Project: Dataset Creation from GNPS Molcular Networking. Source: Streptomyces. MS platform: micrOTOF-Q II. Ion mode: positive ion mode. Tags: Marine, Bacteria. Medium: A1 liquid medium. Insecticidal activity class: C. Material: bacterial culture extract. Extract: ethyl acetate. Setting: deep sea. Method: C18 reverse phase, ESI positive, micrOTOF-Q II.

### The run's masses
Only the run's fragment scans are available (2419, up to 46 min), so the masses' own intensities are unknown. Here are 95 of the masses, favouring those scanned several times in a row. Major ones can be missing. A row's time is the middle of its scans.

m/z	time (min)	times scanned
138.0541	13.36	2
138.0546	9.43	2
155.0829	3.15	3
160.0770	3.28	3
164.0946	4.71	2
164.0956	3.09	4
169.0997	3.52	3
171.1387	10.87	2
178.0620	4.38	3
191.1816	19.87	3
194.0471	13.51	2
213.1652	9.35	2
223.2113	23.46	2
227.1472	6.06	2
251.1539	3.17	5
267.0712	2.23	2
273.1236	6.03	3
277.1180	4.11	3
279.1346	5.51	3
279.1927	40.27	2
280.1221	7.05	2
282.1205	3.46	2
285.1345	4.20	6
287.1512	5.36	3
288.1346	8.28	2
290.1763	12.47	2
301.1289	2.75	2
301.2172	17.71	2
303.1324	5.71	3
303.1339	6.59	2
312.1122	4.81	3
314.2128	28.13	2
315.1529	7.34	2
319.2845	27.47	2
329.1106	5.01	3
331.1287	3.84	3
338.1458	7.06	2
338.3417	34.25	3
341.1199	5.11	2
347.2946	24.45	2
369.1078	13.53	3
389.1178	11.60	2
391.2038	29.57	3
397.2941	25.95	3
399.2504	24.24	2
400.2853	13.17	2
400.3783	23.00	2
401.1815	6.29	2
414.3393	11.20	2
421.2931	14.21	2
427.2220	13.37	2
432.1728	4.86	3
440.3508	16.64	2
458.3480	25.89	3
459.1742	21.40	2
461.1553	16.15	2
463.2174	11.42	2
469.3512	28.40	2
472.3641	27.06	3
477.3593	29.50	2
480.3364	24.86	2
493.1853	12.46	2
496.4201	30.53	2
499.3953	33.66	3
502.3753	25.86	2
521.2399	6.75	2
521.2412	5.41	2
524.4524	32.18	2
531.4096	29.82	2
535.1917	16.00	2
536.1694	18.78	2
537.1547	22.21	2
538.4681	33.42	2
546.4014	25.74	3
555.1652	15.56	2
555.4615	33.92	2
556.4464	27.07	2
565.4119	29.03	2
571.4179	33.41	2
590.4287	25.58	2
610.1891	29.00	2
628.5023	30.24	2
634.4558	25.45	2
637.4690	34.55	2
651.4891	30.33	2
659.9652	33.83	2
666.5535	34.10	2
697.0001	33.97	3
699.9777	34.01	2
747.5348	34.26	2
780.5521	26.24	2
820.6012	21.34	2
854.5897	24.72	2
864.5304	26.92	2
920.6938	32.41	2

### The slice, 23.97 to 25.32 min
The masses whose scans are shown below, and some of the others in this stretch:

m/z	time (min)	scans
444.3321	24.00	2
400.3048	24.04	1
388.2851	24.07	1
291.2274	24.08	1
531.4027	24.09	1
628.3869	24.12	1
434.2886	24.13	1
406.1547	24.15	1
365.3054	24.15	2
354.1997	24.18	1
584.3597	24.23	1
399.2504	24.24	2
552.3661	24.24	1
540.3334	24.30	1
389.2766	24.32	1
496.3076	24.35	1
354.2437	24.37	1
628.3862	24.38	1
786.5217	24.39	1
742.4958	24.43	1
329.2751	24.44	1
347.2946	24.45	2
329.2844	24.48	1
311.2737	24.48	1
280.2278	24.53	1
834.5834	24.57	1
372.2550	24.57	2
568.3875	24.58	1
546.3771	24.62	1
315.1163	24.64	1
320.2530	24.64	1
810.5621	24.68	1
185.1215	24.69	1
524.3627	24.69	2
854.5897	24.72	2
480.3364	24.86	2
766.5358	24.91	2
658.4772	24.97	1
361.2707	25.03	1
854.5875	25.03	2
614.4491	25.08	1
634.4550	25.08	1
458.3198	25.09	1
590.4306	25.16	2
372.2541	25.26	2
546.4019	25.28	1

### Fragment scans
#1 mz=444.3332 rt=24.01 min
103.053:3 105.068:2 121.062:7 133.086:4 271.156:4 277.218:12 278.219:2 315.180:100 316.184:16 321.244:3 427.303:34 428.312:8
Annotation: Likely CC(C)(C)CC(C)(C)c1ccc(OCCOCCOCCOCCOCCO)cc1 (C24H42O6, [M+NH4]+). Estimated probability 0.74.
Chance of each structure for C24H42O6 [M+NH4]+: CC(C)(C)CC(C)(C)c1ccc(OCCOCCOCCOCCOCCO)cc1: 0.74; not listed: 0.26
Peak assignments: 315.180 C16H27O6+ (*c1ccc(OCCOCCOCCOCCOCCO)cc1); 427.303 C24H43O6+ (loss of NH3)

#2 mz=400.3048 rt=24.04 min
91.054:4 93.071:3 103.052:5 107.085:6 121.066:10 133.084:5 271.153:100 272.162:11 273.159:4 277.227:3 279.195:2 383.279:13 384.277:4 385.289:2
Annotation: C22H42NO5+; most likely C22H38O5 as [M+NH4]+. No structure assigned. Estimated probability 0.95.
Chance of each structure for C22H38O5 [M+NH4]+: Triton X-45(n=4), CC(C)(C)CC(C)(C)c1ccc(OCCOCCOCCOCCO)cc1: 0.52; CCCCCC(C)(C)c1ccc(OCCOCCOCCOCCO)cc1: 0.03; not listed: 0.45
Peak assignments: 103.052 C8H7+; 107.085 C8H11+; 271.153 C14H23O5+ (loss of C8H19N); 383.279 C22H39O5+ (loss of NH3); 384.277 C21H38NO5+ (loss of CH4)

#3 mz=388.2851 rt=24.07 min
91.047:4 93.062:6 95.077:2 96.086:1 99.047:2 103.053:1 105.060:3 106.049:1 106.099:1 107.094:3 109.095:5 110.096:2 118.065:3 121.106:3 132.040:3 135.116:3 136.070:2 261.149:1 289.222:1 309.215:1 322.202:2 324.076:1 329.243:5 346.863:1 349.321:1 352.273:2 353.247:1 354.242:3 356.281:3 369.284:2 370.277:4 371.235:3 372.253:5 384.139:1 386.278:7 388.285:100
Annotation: Neutral losses: H2O + NH3 to 353.247. Low-mass fragments fit 106.049 C3H8NO3+.

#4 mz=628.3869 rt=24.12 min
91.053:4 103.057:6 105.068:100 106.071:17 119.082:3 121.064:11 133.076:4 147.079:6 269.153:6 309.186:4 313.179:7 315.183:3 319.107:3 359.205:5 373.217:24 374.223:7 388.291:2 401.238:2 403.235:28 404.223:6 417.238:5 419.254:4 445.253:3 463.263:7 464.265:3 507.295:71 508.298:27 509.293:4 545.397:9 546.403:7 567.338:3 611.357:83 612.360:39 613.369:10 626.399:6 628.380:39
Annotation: Neutral losses: NH3 to 611.357.

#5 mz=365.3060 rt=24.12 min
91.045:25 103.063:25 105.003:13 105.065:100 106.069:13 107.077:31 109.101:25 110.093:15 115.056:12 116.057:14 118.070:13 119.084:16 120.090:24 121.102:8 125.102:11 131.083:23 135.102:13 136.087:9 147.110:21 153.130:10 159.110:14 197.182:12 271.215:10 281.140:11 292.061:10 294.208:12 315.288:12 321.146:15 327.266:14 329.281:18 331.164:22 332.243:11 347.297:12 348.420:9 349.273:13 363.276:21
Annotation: Neutral losses: 2 H2O to 329.281. Low-mass fragments fit 121.102 C9H13+.

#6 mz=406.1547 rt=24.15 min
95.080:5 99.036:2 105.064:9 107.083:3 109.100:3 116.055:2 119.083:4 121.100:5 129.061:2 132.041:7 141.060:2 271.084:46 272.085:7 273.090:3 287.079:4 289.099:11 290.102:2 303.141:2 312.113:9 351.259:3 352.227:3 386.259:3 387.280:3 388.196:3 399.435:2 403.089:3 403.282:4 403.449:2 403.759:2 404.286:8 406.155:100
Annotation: Candidate ion formulas, none certain: C26H20N3O2+, score 0.10. Low-mass fragments fit 105.064 C3H9N2O2+.

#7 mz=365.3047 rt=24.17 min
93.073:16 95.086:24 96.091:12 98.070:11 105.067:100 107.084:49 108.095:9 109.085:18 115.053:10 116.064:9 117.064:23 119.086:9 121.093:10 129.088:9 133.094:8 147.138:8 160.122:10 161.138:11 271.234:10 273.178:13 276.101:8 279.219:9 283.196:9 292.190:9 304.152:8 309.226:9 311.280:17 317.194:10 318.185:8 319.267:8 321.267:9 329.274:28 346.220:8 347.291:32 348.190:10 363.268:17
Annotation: Neutral losses: H2O to 347.291. Low-mass fragments fit 147.138 C8H19O2+.

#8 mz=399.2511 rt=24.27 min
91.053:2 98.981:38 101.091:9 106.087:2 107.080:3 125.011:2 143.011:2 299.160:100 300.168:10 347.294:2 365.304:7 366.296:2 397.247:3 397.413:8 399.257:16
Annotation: [M+H]+ of C18H39O7P; probably Tri(butoxyethyl)phosphate, CCCCOCCOP(=O)(OCCOCCCC)OCCOCCCC or a near isomer. Estimated probability 0.90.
Chance of each structure for C18H39O7P [M+H]+: Tri(butoxyethyl)phosphate, CCCCOCCOP(=O)(OCCOCCCC)OCCOCCCC: 0.50; tris[1-(2-methylpropoxy)ethyl] phosphate, CC(C)COC(C)OP(=O)(OC(C)OCC(C)C)OC(C)OCC(C)C: 0.14; not listed: 0.36
Peak assignments: 299.160 C12H28O6P+ (loss of C6H12O)

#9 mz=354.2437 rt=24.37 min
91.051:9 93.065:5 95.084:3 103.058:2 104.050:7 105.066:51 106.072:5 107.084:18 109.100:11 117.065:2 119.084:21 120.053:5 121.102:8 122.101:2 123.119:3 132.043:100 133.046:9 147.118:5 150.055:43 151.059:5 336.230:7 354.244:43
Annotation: Best ion formula, uncertain: C23H32NO2+. Estimated probability 0.83.
Peak assignments: 104.050 C7H6N+; 107.084 C8H11+; 109.100 C8H13+; 119.084 C9H11+; 121.102 C9H13+; 132.043 C8H6NO+; 147.118 C11H15+; 150.055 C8H8NO2+; 336.230 C23H30NO+ (loss of H2O); 354.244 precursor

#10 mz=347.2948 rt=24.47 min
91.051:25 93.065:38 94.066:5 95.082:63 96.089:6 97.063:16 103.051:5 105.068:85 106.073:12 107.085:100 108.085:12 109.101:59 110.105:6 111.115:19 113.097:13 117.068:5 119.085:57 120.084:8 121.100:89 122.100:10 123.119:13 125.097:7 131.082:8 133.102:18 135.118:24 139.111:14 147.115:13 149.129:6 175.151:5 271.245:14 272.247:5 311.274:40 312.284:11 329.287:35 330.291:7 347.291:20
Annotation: Candidate ion formulas, none certain: C23H39O2+, score 0.90. If C23H39O2+: assigned ions: 311.274 C23H35+, 147.115 C11H15+, 139.111 C9H15O+, 133.102 C10H13+, 125.097 C8H13O+, 121.100 C9H13+, 119.085 C9H11+, 117.068 C9H9+, 113.097 C7H13O+, 111.115 C8H15+, 109.101 C8H13+, 107.085 C8H11+, 105.068 C8H9+, 97.063 C6H9O+. Neutral losses: 2 H2O to 311.274.

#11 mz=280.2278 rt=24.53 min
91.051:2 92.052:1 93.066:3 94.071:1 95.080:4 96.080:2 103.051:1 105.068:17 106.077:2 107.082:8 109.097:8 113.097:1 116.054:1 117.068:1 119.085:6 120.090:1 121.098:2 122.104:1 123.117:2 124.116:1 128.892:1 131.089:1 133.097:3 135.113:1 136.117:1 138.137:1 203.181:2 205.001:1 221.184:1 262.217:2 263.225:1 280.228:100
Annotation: Ion formula C17H30NO2+; adduct and structure open.

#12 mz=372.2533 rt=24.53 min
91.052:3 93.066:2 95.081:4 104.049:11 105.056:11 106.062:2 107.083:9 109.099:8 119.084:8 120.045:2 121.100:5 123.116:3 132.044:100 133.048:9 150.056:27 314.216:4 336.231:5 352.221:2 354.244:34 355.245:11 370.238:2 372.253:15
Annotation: Level 4: C23H34NO3+.
Peak assignments: 104.049 C7H6N+; 109.099 C8H13+; 119.084 C9H11+; 121.100 C9H13+; 132.044 C8H6NO+; 150.056 C8H8NO2+; 336.231 C23H30NO+ (loss of 2 H2O); 354.244 C23H32NO2+ (loss of H2O); 372.253 precursor

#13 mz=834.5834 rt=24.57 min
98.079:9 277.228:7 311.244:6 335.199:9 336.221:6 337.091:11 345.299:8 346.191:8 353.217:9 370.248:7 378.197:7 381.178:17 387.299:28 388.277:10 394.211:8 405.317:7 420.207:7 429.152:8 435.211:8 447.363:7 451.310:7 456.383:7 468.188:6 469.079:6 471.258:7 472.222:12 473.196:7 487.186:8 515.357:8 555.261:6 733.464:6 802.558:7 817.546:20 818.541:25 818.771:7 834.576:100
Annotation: Neutral losses: NH3 to 817.546, CH4O to 802.558.

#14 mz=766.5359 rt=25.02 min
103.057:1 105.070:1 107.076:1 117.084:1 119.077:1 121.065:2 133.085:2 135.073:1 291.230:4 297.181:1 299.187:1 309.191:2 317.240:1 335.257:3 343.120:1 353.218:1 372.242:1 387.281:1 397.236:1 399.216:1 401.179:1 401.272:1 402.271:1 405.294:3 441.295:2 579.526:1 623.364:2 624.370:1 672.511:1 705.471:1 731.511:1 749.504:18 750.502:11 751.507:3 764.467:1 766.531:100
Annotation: Best ion formula, uncertain: C39H76NO13+. Estimated probability 0.82.
Peak assignments: 121.065 C8H9O+; 133.085 C6H13O3+; 291.230 C19H31O2+; 309.191 C14H29O7+; 335.257 C21H35O3+; 397.236 C25H33O4+; 405.294 C25H41O4+; 623.364 C30H55O13+ (loss of C9H21N); 705.471 C37H69O12+ (loss of C2H7NO); 749.504 C39H73O13+ (loss of NH3); 750.502 C38H72NO13+ (loss of CH4); 766.531 precursor

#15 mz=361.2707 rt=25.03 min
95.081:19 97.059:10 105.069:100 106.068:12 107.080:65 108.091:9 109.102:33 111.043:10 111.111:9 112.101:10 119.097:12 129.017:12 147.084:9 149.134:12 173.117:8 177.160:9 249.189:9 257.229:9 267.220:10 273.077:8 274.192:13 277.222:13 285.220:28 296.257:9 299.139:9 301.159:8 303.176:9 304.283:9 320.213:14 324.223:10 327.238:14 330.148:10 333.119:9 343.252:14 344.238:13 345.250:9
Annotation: Candidate ion formulas, none certain: C18H37N2O5+, score 0.11. Low-mass fragments fit 109.102 C8H13+.

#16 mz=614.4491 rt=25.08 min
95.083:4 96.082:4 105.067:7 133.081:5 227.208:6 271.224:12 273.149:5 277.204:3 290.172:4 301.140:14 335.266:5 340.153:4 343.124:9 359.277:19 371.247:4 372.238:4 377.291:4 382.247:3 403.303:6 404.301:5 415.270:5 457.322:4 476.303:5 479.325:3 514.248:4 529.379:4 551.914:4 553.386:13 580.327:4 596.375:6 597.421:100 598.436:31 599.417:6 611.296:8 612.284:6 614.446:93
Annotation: C34H61N3NaO5+ fits the precursor's mass; [M+Na]+ of C34H61N3O5. Structure not assigned.
Peak assignments: 96.082 C6H10N+; 271.224 C16H31O3+; 273.149 C17H21O3+; 359.277 C20H39O5+; 377.291 C24H38N2Na+; 476.303 C24H43N3NaO5+ (loss of C10H18); 553.386 C33H54NaO5+ (loss of CH7N3); 597.421 C34H58N2NaO5+ (loss of NH3); 614.446 precursor

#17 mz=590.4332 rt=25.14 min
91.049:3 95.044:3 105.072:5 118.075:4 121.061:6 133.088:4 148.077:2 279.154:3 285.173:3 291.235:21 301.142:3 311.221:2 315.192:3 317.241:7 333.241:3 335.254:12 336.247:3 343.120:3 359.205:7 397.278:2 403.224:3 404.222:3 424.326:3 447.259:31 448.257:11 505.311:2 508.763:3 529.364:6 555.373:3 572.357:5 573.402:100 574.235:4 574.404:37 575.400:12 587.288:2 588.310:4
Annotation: Best ion formula, uncertain: C31H60NO9+. Estimated probability 0.57.
Chance of each structure for C31H56O9 [M+NH4]+: CCCCCCCCCc1ccc(OCCOCCOCCOCCOCCOCCOCCOCCO)cc1: 0.13; CCCCCCC(C)(C)c1ccc(OCCOCCOCCOCCOCCOCCOCCOCCO)cc1: 0.07; not listed: 0.80
Peak assignments: 359.205 C18H31O7+; 447.259 C22H39O9+ (loss of C9H21N); 448.257 C21H38NO9+ (loss of C10H22); 573.402 C31H57O9+ (loss of NH3)

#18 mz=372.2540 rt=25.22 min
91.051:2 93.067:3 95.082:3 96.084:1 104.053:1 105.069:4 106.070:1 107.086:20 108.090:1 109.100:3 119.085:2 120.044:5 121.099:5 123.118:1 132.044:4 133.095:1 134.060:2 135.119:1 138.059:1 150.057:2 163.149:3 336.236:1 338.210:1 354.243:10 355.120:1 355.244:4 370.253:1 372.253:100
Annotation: Neutral losses: H2O to 354.243. Low-mass fragments fit 163.149 C12H19+, 107.086 C8H11+.

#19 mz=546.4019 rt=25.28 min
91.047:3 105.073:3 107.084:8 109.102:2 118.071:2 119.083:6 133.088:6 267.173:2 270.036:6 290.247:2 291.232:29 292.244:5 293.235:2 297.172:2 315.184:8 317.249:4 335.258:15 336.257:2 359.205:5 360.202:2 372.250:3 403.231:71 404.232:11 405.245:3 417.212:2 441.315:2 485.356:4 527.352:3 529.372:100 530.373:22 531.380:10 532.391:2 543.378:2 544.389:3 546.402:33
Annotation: C29H56NO8+; most likely C29H52O8 as [M+NH4]+. No structure assigned. Estimated probability 0.86.
Chance of each structure for C29H52O8 [M+NH4]+: CCCCCCC(C)(C)c1ccc(OCCOCCOCCOCCOCCOCCOCCO)cc1: 0.08; CCCCCCCCCc1ccc(OCCOCCOCCOCCOCCOCCOCCO)cc1: 0.05; not listed: 0.87
Peak assignments: 107.084 C8H11+; 119.083 C9H11+; 291.232 C19H31O2+; 292.244 C15H34NO4+; 359.205 C18H31O7+ (loss of C11H25NO); 403.231 C20H35O8+ (loss of C9H21N); 529.372 C29H53O8+ (loss of NH3); 546.402 precursor

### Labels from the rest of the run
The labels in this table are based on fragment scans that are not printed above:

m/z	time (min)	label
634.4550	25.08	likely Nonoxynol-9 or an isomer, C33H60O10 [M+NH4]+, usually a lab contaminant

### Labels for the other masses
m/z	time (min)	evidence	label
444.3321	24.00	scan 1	likely CC(C)(C)CC(C)(C)c1ccc(OCCOCCOCCOCCOCCO)cc1, C24H42O6 [M+NH4]+, usually a lab contaminant
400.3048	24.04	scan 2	probably C22H38O5 [M+NH4]+, in a PEG-type series, so probably a contaminant
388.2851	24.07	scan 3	unlabelled
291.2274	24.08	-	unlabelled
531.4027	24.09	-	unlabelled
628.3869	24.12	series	probably a PEG-type polymer or detergent, in a series 44.026 Da apart in neutral mass
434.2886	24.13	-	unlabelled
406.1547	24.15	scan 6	unlabelled
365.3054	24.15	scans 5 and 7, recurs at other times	unlabelled (perhaps background, or a peak's tail)
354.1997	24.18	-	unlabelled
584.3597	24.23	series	probably a PEG-type polymer or detergent, in a series 44.026 Da apart in neutral mass
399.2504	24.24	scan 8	likely Tri(butoxyethyl)phosphate or an isomer, C18H39O7P [M+H]+, usually a lab contaminant
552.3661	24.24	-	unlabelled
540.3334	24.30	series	probably a PEG-type polymer or detergent, in a series 44.026 Da apart in neutral mass
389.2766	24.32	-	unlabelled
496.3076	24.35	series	probably a PEG-type polymer or detergent, in a series 44.026 Da apart in neutral mass
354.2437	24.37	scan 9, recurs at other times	tentatively C23H32NO2+ (perhaps background, or a peak's tail)
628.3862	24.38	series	probably a PEG-type polymer or detergent, in a series 44.026 Da apart in neutral mass
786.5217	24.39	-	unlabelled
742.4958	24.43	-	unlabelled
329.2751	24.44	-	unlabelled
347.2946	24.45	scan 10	unlabelled
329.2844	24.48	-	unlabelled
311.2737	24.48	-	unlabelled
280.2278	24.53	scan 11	probably C17H30NO2+
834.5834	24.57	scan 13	unlabelled
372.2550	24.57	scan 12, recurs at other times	C23H34NO3+ (perhaps background, or a peak's tail)
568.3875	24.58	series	probably a PEG-type polymer or detergent, in a series 44.026 Da apart in neutral mass
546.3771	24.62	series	probably a PEG-type polymer or detergent, in a series 44.026 Da apart in neutral mass
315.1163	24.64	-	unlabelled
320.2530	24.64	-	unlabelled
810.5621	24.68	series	probably a PEG-type polymer or detergent, in a series 44.026 Da apart in neutral mass
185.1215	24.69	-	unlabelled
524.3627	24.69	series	probably a PEG-type polymer or detergent, in a series 44.026 Da apart in neutral mass
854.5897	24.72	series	probably a PEG-type polymer or detergent, in a series 44.026 Da apart in neutral mass
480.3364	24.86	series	probably a PEG-type polymer or detergent, in a series 44.026 Da apart in neutral mass
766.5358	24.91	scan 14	tentatively C39H76NO13+, in a PEG-type series, so probably a contaminant
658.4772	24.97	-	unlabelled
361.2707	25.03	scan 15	unlabelled
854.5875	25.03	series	probably a PEG-type polymer or detergent, in a series 44.026 Da apart in neutral mass
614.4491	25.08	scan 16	probably C34H61N3O5 [M+Na]+
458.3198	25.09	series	probably a PEG-type polymer or detergent, in a series 44.026 Da apart in neutral mass
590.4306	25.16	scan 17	tentatively C31H60NO9+, in a PEG-type series, so probably a contaminant
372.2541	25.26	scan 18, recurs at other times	unlabelled (perhaps background, or a peak's tail)
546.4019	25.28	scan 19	probably C29H52O8 [M+NH4]+, in a PEG-type series, so probably a contaminant